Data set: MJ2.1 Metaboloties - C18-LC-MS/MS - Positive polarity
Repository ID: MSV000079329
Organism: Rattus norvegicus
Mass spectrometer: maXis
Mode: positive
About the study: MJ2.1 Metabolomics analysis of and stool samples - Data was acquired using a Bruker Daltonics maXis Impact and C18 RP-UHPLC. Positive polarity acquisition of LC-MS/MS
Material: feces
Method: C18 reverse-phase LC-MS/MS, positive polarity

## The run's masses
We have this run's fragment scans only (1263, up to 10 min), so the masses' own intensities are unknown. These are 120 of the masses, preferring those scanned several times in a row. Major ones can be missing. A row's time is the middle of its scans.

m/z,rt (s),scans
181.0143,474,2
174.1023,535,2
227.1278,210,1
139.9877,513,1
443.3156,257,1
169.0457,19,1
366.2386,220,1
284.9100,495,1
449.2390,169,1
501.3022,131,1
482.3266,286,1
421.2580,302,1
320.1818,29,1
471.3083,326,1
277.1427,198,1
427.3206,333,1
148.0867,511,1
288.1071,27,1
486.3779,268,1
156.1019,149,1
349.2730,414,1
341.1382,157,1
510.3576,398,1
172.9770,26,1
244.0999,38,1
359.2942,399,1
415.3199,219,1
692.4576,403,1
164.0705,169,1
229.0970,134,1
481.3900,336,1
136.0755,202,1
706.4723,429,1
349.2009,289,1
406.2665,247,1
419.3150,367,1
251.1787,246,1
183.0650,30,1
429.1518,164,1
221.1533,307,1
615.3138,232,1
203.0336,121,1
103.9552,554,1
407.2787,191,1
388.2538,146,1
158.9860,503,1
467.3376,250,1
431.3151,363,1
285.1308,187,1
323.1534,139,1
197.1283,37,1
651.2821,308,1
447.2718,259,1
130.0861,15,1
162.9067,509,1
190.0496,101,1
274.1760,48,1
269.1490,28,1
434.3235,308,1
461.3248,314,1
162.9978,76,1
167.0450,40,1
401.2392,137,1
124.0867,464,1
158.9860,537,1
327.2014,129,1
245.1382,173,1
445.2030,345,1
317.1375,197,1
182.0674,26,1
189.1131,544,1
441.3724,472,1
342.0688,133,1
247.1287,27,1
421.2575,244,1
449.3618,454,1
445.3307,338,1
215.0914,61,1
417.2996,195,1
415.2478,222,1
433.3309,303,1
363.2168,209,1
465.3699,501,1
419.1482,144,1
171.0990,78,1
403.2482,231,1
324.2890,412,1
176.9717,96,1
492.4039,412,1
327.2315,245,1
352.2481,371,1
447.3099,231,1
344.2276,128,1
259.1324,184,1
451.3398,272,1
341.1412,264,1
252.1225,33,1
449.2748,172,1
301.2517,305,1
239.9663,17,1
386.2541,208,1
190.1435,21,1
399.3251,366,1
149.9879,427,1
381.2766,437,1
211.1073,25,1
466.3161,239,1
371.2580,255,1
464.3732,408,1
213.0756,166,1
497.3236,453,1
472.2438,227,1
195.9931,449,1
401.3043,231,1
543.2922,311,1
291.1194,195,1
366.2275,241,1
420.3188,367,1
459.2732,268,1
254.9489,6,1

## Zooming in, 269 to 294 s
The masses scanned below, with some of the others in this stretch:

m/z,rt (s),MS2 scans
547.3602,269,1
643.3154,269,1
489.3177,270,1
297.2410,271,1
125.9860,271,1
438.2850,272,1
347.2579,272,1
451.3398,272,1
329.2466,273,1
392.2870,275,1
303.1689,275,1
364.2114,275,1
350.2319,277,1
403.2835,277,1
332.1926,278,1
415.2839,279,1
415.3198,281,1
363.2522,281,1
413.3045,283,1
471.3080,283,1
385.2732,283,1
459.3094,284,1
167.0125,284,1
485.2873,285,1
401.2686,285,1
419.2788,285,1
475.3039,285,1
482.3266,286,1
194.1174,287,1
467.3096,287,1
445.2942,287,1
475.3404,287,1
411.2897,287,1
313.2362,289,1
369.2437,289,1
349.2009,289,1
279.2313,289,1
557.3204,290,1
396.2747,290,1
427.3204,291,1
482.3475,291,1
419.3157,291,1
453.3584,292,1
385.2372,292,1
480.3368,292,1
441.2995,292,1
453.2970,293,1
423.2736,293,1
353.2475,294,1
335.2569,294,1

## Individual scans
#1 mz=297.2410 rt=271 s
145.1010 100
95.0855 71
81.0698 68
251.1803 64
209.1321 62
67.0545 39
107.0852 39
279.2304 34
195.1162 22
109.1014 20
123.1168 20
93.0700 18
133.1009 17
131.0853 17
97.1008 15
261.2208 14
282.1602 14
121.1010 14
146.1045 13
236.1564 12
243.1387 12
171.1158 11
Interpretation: Best ion formula, uncertain: C18H33O3+. This scan alone may not settle the call.
Annotated peaks: 67.0545 C5H7+; 81.0698 C6H9+; 93.0700 C7H9+; 95.0855 C7H11+; 97.1008 C7H13+; 107.0852 C8H11+; 109.1014 C8H13+; 121.1010 C9H13+; 123.1168 C9H15+; 131.0853 C10H11+; 133.1009 C10H13+; 145.1010 C11H13+; 261.2208 C18H29O+ (2 H2O lost)

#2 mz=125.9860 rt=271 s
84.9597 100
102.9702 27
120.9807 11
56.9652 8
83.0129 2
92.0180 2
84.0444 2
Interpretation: Reads as calcium adduct ion (CaC3H4NO2+).

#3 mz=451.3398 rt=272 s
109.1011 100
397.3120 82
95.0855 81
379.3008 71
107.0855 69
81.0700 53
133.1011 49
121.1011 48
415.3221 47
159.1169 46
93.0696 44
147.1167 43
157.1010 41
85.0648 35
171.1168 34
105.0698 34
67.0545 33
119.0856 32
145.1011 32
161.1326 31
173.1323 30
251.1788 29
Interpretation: Best ion formula, uncertain: C27H47O5+. This scan alone may not settle the call.
Annotated peaks: 67.0545 C5H7+; 81.0700 C6H9+; 85.0648 C5H9O+; 93.0696 C7H9+; 95.0855 C7H11+; 105.0698 C8H9+; 107.0855 C8H11+; 109.1011 C8H13+; 119.0856 C9H11+; 121.1011 C9H13+; 133.1011 C10H13+; 145.1011 C11H13+; 147.1167 C11H15+; 157.1010 C12H13+; 159.1169 C12H15+; 161.1326 C12H17+; 171.1168 C13H15+; 173.1323 C13H17+; 379.3008 C27H39O+; 415.3221 C27H43O3+ (2 H2O lost)

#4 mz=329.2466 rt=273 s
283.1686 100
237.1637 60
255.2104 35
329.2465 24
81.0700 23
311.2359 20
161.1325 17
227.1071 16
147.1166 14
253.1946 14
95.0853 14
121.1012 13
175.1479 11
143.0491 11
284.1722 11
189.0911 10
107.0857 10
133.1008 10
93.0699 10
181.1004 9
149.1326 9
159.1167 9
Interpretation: The ion is C22H33O2+. Another ion of the same compound would help confirm this.
Annotated peaks: 81.0700 C6H9+; 93.0699 C7H9+; 95.0853 C7H11+; 107.0857 C8H11+; 121.1012 C9H13+; 133.1008 C10H13+; 143.0491 C10H7O+; 147.1166 C11H15+; 149.1326 C11H17+; 159.1167 C12H15+; 161.1325 C12H17+; 175.1479 C13H19+; 189.0911 C12H13O2+; 253.1946 C19H25+ (C3H8O2 lost); 255.2104 C19H27+ (C3H6O2 lost); 311.2359 C22H31O+ (H2O lost); 329.2465 C22H33O2+ precursor

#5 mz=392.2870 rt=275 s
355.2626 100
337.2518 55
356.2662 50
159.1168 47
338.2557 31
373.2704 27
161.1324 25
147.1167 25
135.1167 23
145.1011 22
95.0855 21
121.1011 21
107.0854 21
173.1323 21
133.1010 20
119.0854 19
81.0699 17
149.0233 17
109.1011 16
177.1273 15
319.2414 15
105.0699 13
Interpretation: C24H39O4+; most likely C24H38O4 as [M+H]+. No structure assigned. Class: Steroids and steroid derivatives. The selected precursor is its M+1 isotope peak.

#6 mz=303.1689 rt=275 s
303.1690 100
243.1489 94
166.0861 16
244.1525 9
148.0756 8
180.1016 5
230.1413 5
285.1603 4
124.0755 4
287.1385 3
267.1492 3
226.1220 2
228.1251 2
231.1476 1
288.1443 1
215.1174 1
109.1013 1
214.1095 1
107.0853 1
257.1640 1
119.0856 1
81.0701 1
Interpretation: Tentatively CCC1=C(C)C(=O)NC1=Cc1[nH]c(C)c(CCC(=O)O)c1C or a related isomer (C17H22N2O3, [M+H]+).
Annotated peaks: 148.0756 C9H10NO+; 166.0861 C9H12NO2+; 180.1016 C10H14NO2+; 243.1489 C15H19N2O+ (C2H4O2 lost); 285.1603 C17H21N2O2+ (H2O lost); 303.1690 C17H23N2O3+ precursor
Candidates for C17H22N2O3 [M+H]+, with the chance of each: CCC1=C(C)C(=O)NC1=Cc1[nH]c(C)c(CCC(=O)O)c1C 29%; CCC1=C(CC)C(=Cc2[nH]cc(CCC(=O)O)c2C)NC1=O 5%; CCC1=C(C)C(=O)NC1=Cc1cc(C)c(CCCC(=O)O)[nH]1 4%; none of these 62%

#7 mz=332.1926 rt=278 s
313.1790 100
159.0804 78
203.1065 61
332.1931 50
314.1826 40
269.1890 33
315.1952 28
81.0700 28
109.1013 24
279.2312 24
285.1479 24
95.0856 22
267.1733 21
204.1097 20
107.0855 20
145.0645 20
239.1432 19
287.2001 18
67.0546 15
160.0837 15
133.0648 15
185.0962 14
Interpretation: Tentatively 15-Hydroxy-7-oxodehydroabietic acid, CC(C)(O)c1ccc2c(c1)C(=O)CC1C(C)(C(=O)O)CCCC21C or a related isomer (C20H26O4, [M+H]+). The selected precursor is its M+1 isotope peak.

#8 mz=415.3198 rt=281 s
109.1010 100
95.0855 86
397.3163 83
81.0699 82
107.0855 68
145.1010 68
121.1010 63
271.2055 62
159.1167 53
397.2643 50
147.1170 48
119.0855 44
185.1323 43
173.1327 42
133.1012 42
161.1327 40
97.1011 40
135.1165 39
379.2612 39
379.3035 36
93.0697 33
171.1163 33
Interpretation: Low-mass fragments fit 173.1327 C13H17+, 171.1163 C13H15+, 161.1327 C12H17+, 159.1167 C12H15+, 147.1170 C11H15+, 145.1010 C11H13+, 135.1165 C10H15+, 133.1012 C10H13+, 121.1010 C9H13+, 119.0855 C9H11+, 109.1010 C8H13+, 107.0855 C8H11+, 97.1011 C7H13+, 95.0855 C7H11+, 93.0697 C7H9+, 81.0699 C6H9+. Formula: undetermined. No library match.

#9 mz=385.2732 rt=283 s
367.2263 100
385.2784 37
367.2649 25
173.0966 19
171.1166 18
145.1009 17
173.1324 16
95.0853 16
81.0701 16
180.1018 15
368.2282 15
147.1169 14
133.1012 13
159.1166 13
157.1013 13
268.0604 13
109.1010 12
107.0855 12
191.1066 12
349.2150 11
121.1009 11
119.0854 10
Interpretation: Best ion formula, uncertain: C25H37O3+.
Annotated peaks: 81.0701 C6H9+; 95.0853 C7H11+; 107.0855 C8H11+; 109.1010 C8H13+; 119.0854 C9H11+; 121.1009 C9H13+; 133.1012 C10H13+; 145.1009 C11H13+; 147.1169 C11H15+; 157.1013 C12H13+; 159.1166 C12H15+; 171.1166 C13H15+; 173.0966 C12H13O+; 173.1324 C13H17+; 191.1066 C12H15O2+
Candidates for C25H38O4 [M+H-H2O]+, with the chance of each: 5beta-Cholanic acid 3,7-dione methyl ester, COC(=O)CCC(C)C1CCC2C3C(=O)CC4CC(=O)CCC4(C)C3CCC12C 6%; Methyl 3,6-dioxo-5beta-cholan-24-oate, COC(=O)CCC(C)C1CCC2C3CC(=O)C4CC(=O)CCC4(C)C3CCC12C 4%; COC(=O)CCC(C)C1CCC2C3CCC4CC(O)CCC4(C)C3=CC(=O)C12C 3%; CC(CCC(=O)O)C1CCC2C3C(=C=O)CC4CC(O)CCC4(C)C3CCC12C 3%; none of these 84%

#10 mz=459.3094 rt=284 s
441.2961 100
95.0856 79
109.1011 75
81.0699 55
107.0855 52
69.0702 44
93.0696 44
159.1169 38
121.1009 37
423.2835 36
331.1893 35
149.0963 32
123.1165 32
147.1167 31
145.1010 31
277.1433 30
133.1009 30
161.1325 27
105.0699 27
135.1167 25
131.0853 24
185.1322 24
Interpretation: The ion is C28H43O5+.
Annotated peaks: 69.0702 C5H9+; 81.0699 C6H9+; 93.0696 C7H9+; 95.0856 C7H11+; 105.0699 C8H9+; 107.0855 C8H11+; 109.1011 C8H13+; 121.1009 C9H13+; 123.1165 C9H15+; 131.0853 C10H11+; 133.1009 C10H13+; 135.1167 C10H15+; 145.1010 C11H13+; 147.1167 C11H15+; 149.0963 C10H13O+; 159.1169 C12H15+; 161.1325 C12H17+; 185.1322 C14H17+; 277.1433 C16H21O4+; 331.1893 C20H27O4+

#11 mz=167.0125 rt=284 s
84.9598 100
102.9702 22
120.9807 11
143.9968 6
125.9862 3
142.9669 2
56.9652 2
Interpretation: Reads as calcium adduct ion (CaC5H7N2O2+).

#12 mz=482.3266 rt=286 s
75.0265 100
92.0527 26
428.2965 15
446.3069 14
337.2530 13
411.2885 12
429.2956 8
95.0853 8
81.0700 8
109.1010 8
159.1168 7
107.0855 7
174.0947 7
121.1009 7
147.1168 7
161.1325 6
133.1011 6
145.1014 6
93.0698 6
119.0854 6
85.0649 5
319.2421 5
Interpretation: Tentatively CSCCNC(=O)CCC(C)C1CCC2C3C(O)C(O)C4CC(O)CCC4(C)C3CCC12C (C27H47NO4S, [M+H]+).
Annotated peaks: 75.0265 C3H7S+; 81.0700 C6H9+; 85.0649 C5H9O+; 92.0527 C3H10NS+; 93.0698 C7H9+; 95.0853 C7H11+; 107.0855 C8H11+; 109.1010 C8H13+; 119.0854 C9H11+; 121.1009 C9H13+; 133.1011 C10H13+; 145.1014 C11H13+; 147.1168 C11H15+; 159.1168 C12H15+; 161.1325 C12H17+; 174.0947 C8H16NOS+; 319.2421 C24H31+; 337.2530 C24H33O+; 428.2965 C27H42NOS+ (3 H2O lost); 446.3069 C27H44NO2S+ (2 H2O lost)
Candidates for C27H47NO4S [M+H]+, with the chance of each: CSCCNC(=O)CCC(C)C1CCC2C3C(O)C(O)C4CC(O)CCC4(C)C3CCC12C 55%; CSCCNC(=O)CCC(C)C1CCC2C3C(O)CC4CC(O)CCC4(C)C3CC(O)C12C 17%; none of these 28%

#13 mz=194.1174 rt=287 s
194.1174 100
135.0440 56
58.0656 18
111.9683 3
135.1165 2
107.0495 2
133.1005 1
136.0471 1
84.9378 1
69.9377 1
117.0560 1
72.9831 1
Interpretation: Tentatively (4-carboxyphenyl)methyl-trimethylazanium, C[N+](C)(C)Cc1ccc(C(=O)O)cc1 (C11H16NO2, [M]+).
Annotated peaks: 58.0656 C3H8N+; 135.0440 C8H7O2+ (C3H9N lost); 194.1174 C11H16NO2+ precursor
Candidates for C11H16NO2 [M]+, with the chance of each: (4-carboxyphenyl)methyl-trimethylazanium, C[N+](C)(C)Cc1ccc(C(=O)O)cc1 58%; (3-carboxyphenyl)methyl-trimethylazanium, C[N+](C)(C)Cc1cccc(C(=O)O)c1 6%; none of these 36%

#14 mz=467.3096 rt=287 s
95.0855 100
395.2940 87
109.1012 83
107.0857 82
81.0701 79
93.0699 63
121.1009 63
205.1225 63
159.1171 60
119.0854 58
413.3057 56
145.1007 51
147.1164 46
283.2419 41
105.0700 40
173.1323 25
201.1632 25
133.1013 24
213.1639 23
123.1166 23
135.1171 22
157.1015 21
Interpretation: Low-mass fragments fit 173.1323 C13H17+, 159.1171 C12H15+, 157.1015 C12H13+, 147.1164 C11H15+, 145.1007 C11H13+, 135.1171 C10H15+, 133.1013 C10H13+, 123.1166 C9H15+, 121.1009 C9H13+, 119.0854 C9H11+, 109.1012 C8H13+, 107.0857 C8H11+, 105.0700 C8H9+, 95.0855 C7H11+, 93.0699 C7H9+, 81.0701 C6H9+. Formula: undetermined. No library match.

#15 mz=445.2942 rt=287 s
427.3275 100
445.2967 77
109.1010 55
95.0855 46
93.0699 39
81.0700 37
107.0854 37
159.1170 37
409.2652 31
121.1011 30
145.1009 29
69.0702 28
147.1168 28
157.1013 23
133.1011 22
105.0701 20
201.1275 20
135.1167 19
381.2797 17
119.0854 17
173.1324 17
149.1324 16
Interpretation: The ion is C27H41O5+.
Annotated peaks: 69.0702 C5H9+; 81.0700 C6H9+; 93.0699 C7H9+; 95.0855 C7H11+; 105.0701 C8H9+; 107.0854 C8H11+; 109.1010 C8H13+; 119.0854 C9H11+; 121.1011 C9H13+; 133.1011 C10H13+; 135.1167 C10H15+; 145.1009 C11H13+; 147.1168 C11H15+; 149.1324 C11H17+; 157.1013 C12H13+; 159.1170 C12H15+; 173.1324 C13H17+; 201.1275 C14H17O+; 381.2797 C26H37O2+ (CH2O2 + H2O lost); 445.2967 C27H41O5+ precursor

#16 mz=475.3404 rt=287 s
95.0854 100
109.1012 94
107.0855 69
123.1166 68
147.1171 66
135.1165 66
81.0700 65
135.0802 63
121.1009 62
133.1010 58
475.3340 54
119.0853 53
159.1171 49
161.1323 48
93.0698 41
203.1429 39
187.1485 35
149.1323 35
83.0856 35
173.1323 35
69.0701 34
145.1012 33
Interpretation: Best ion formula, uncertain: C29H47O5+.
Annotated peaks: 69.0701 C5H9+; 81.0700 C6H9+; 83.0856 C6H11+; 93.0698 C7H9+; 95.0854 C7H11+; 107.0855 C8H11+; 109.1012 C8H13+; 119.0853 C9H11+; 121.1009 C9H13+; 123.1166 C9H15+; 133.1010 C10H13+; 135.0802 C9H11O+; 135.1165 C10H15+; 145.1012 C11H13+; 147.1171 C11H15+; 149.1323 C11H17+; 159.1171 C12H15+; 161.1323 C12H17+; 173.1323 C13H17+; 187.1485 C14H19+; 203.1429 C14H19O+

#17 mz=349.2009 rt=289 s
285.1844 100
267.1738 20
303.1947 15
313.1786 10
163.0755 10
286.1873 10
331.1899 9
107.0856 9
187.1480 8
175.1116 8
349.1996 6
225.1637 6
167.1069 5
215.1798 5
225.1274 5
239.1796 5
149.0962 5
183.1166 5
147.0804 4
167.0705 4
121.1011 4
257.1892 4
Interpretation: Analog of 7beta,18-Dihydroxykaurenolide (C=C1CC23CC1CCC2C1(C)CCCC2(CO)C(=O)OC(C21)C3O); mass difference +15.9949, +O. Likely C20H28O5, observed as [M+H]+. The formula is firmer than the structure.
Annotated peaks: 107.0856 C8H11+; 121.1011 C9H13+; 147.0804 C10H11O+; 149.0962 C10H13O+; 175.1116 C12H15O+; 183.1166 C14H15+; 257.1892 C18H25O+ (C2H4O4 lost); 267.1738 C19H23O+; 285.1844 C19H25O2+ (CH2O2 + H2O lost); 303.1947 C19H27O3+ (CH2O2 lost); 331.1899 C20H27O4+ (H2O lost); 349.1996 C20H29O5+ precursor

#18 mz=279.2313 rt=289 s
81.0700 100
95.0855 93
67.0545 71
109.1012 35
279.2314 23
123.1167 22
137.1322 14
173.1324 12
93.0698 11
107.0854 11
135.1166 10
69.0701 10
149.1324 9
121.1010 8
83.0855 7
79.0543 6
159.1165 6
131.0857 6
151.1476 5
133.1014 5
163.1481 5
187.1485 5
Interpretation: The ion is C18H31O2+.
Annotated peaks: 67.0545 C5H7+; 69.0701 C5H9+; 79.0543 C6H7+; 81.0700 C6H9+; 83.0855 C6H11+; 93.0698 C7H9+; 95.0855 C7H11+; 107.0854 C8H11+; 109.1012 C8H13+; 121.1010 C9H13+; 123.1167 C9H15+; 131.0857 C10H11+; 133.1014 C10H13+; 135.1166 C10H15+; 137.1322 C10H17+; 149.1324 C11H17+; 151.1476 C11H19+; 163.1481 C12H19+; 279.2314 C18H31O2+ precursor

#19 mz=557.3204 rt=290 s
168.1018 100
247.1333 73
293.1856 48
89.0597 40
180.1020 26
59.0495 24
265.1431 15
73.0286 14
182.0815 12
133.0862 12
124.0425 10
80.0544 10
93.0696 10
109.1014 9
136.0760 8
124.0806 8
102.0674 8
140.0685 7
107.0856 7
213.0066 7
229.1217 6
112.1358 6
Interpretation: Low-mass fragments fit 136.0760 C8H10NO+, 133.0862 C6H13O3+, 109.1014 C8H13+, 107.0856 C8H11+, 93.0696 C7H9+, 89.0597 C4H9O2+, 73.0286 C3H5O2+, 59.0495 C3H7O+. Often a marker: 89.0597 (polyethylene glycol unit); isomers are possible. Formula: undetermined. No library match.

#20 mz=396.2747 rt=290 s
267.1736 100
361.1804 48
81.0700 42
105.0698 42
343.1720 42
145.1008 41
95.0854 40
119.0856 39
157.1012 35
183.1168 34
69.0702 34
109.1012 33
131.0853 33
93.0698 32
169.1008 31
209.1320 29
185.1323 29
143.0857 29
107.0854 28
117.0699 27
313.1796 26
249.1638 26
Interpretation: C22H38NO5+; most likely C22H34O5 as [M+NH4]+. No structure assigned.
Annotated peaks: 69.0702 C5H9+; 81.0700 C6H9+; 93.0698 C7H9+; 95.0854 C7H11+; 105.0698 C8H9+; 107.0854 C8H11+; 109.1012 C8H13+; 117.0699 C9H9+; 119.0856 C9H11+; 131.0853 C10H11+; 143.0857 C11H11+; 145.1008 C11H13+; 157.1012 C12H13+; 169.1008 C13H13+; 183.1168 C14H15+; 185.1323 C14H17+; 209.1320 C16H17+; 249.1638 C19H21+; 267.1736 C19H23O+

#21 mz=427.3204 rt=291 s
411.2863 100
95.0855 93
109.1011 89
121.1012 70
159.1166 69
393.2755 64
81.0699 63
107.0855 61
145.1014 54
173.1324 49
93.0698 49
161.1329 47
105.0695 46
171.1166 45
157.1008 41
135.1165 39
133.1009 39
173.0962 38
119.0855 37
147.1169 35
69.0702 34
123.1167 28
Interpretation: Best ion formula, uncertain: C28H43O3+.
Annotated peaks: 69.0702 C5H9+; 81.0699 C6H9+; 93.0698 C7H9+; 95.0855 C7H11+; 105.0695 C8H9+; 107.0855 C8H11+; 109.1011 C8H13+; 119.0855 C9H11+; 121.1012 C9H13+; 123.1167 C9H15+; 133.1009 C10H13+; 135.1165 C10H15+; 145.1014 C11H13+; 147.1169 C11H15+; 157.1008 C12H13+; 159.1166 C12H15+; 161.1329 C12H17+; 171.1166 C13H15+; 173.0962 C12H13O+; 173.1324 C13H17+

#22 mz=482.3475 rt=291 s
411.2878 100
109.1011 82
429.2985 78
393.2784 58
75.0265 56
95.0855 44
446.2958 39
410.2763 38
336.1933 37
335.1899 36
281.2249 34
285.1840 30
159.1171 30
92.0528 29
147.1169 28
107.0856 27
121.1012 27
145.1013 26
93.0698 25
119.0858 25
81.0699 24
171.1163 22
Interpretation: C27H48NO6+; most likely C27H44O6 as [M+NH4]+. No structure assigned. Class: Steroids and steroid derivatives.
Annotated peaks: 81.0699 C6H9+; 93.0698 C7H9+; 95.0855 C7H11+; 107.0856 C8H11+; 109.1011 C8H13+; 119.0858 C9H11+; 121.1012 C9H13+; 145.1013 C11H13+; 147.1169 C11H15+; 159.1171 C12H15+; 171.1163 C13H15+; 336.1933 C19H28O5+•; 393.2784 C27H37O2+; 411.2878 C27H39O3+; 429.2985 C27H41O4+ (2 H2O + NH3 lost)
Candidates for C27H44O6 [M+NH4]+, with the chance of each: CC(CC=CC(CO)C(=O)O)C1CCC2C3C(O)CC4CC(O)CCC4(C)C3CC(O)C12C 11%; none of these 89%

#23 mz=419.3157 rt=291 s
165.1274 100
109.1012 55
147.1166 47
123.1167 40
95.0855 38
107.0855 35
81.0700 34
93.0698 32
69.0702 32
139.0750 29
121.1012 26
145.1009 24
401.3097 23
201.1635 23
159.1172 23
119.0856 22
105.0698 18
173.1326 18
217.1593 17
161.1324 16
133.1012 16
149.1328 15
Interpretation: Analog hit: Deoxycholic acid | CC(CCC(=O)O)C1CCC2C3CCC4CC(O)CCC4(C)C3CC(O)C12C | [M+H-H2O]+ | delta +44.0262 | +C2H4O. Ion formula C26H43O4+. Treat the relationship as a lead only.
Annotated peaks: 69.0702 C5H9+; 81.0700 C6H9+; 93.0698 C7H9+; 95.0855 C7H11+; 105.0698 C8H9+; 107.0855 C8H11+; 109.1012 C8H13+; 119.0856 C9H11+; 121.1012 C9H13+; 123.1167 C9H15+; 133.1012 C10H13+; 145.1009 C11H13+; 147.1166 C11H15+; 149.1328 C11H17+; 159.1172 C12H15+; 161.1324 C12H17+; 165.1274 C11H17O+; 173.1326 C13H17+; 201.1635 C15H21+; 217.1593 C15H21O+

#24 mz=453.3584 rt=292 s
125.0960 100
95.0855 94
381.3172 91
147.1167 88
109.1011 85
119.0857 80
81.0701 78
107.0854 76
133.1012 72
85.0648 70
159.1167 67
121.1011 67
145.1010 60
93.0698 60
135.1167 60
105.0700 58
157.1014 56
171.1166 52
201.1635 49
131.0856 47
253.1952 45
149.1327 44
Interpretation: Tentatively 5beta-Bufol, CC(CCCC(C)(O)CO)C1CCC2C3C(O)CC4CC(O)CCC4(C)C3CC(O)C12C or a related isomer (C27H48O5, [M+H]+). Class: Steroids and steroid derivatives.
Annotated peaks: 81.0701 C6H9+; 85.0648 C5H9O+; 93.0698 C7H9+; 95.0855 C7H11+; 105.0700 C8H9+; 107.0854 C8H11+; 109.1011 C8H13+; 119.0857 C9H11+; 121.1011 C9H13+; 125.0960 C8H13O+; 131.0856 C10H11+; 133.1012 C10H13+; 135.1167 C10H15+; 145.1010 C11H13+; 147.1167 C11H15+; 149.1327 C11H17+; 157.1014 C12H13+; 159.1167 C12H15+; 171.1166 C13H15+; 201.1635 C15H21+

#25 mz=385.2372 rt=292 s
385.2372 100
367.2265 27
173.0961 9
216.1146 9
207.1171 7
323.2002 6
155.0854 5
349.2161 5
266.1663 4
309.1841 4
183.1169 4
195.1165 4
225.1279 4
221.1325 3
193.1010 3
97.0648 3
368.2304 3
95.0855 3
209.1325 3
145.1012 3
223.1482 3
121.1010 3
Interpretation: The ion is C24H33O4+.
Annotated peaks: 95.0855 C7H11+; 97.0648 C6H9O+; 121.1010 C9H13+; 145.1012 C11H13+; 155.0854 C12H11+; 173.0961 C12H13O+; 183.1169 C14H15+; 193.1010 C15H13+; 195.1165 C15H15+; 207.1171 C16H15+; 209.1325 C16H17+; 216.1146 C14H16O2+•; 221.1325 C17H17+; 223.1482 C17H19+; 225.1279 C16H17O+; 266.1663 C19H22O+•; 309.1841 C21H25O2+ (C3H8O2 lost); 323.2002 C22H27O2+ (C2H6O2 lost); 349.2161 C24H29O2+ (2 H2O lost); 367.2265 C24H31O3+ (H2O lost); 385.2372 C24H33O4+ precursor

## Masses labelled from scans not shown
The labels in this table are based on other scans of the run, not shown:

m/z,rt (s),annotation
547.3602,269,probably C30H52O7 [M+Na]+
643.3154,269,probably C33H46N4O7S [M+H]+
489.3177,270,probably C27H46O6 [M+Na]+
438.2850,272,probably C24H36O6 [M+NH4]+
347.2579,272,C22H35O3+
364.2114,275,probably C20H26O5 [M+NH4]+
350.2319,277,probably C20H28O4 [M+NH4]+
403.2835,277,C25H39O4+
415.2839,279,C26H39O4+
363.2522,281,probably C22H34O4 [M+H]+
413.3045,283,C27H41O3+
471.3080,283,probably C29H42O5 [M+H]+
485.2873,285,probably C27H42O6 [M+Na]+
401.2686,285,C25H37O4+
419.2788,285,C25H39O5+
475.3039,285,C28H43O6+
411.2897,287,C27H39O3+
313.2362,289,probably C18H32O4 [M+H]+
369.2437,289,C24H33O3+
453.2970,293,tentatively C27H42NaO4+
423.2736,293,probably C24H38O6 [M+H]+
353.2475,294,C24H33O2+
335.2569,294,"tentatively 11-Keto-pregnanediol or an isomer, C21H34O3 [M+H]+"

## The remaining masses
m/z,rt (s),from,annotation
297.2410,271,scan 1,tentatively C18H33O3+
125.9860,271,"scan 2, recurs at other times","probably a calcium adduct ion (perhaps background, or a peak's tail)"
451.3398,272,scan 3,tentatively C27H47O5+
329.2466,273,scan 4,probably C22H33O2+
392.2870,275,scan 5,perhaps an isotope peak of C24H39O4+
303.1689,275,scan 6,"tentatively CCC1=C(C)C(=O)NC1=Cc1[nH]c(C)c(CCC(=O)O)c1C or an isomer, C17H22N2O3 [M+H]+"
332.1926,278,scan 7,perhaps an isotope peak of C20H27O4+
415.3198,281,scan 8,not assigned
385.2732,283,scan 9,tentatively C25H37O3+
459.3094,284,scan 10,C28H43O5+
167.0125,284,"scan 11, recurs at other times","probably a calcium adduct ion (perhaps background, or a peak's tail)"
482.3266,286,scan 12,"tentatively CSCCNC(=O)CCC(C)C1CCC2C3C(O)C(O)C4CC(O)CCC4(C)C3CCC12C, C27H47NO4S [M+H]+"
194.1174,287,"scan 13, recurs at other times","tentatively (4-carboxyphenyl)methyl-trimethylazanium, C11H16NO2 [M]+, usually a lab contaminant (perhaps background, or a peak's tail)"
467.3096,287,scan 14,not assigned
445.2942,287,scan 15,C27H41O5+
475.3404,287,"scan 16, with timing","tentatively C29H47O5+, though it may just be [M+Na]+ of the molecule that gives 453.3584 (tentatively 5beta-Bufol or an isomer)"
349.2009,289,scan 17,probably C20H28O5 [M+H]+
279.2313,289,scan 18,C18H31O2+
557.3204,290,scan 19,not assigned
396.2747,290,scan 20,probably C22H34O5 [M+NH4]+
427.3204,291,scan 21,tentatively C28H43O3+
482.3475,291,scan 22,probably C27H44O6 [M+NH4]+
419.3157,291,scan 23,C26H43O4+
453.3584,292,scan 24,"tentatively 5beta-Bufol or an isomer, C27H48O5 [M+H]+"
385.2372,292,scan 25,C24H33O4+
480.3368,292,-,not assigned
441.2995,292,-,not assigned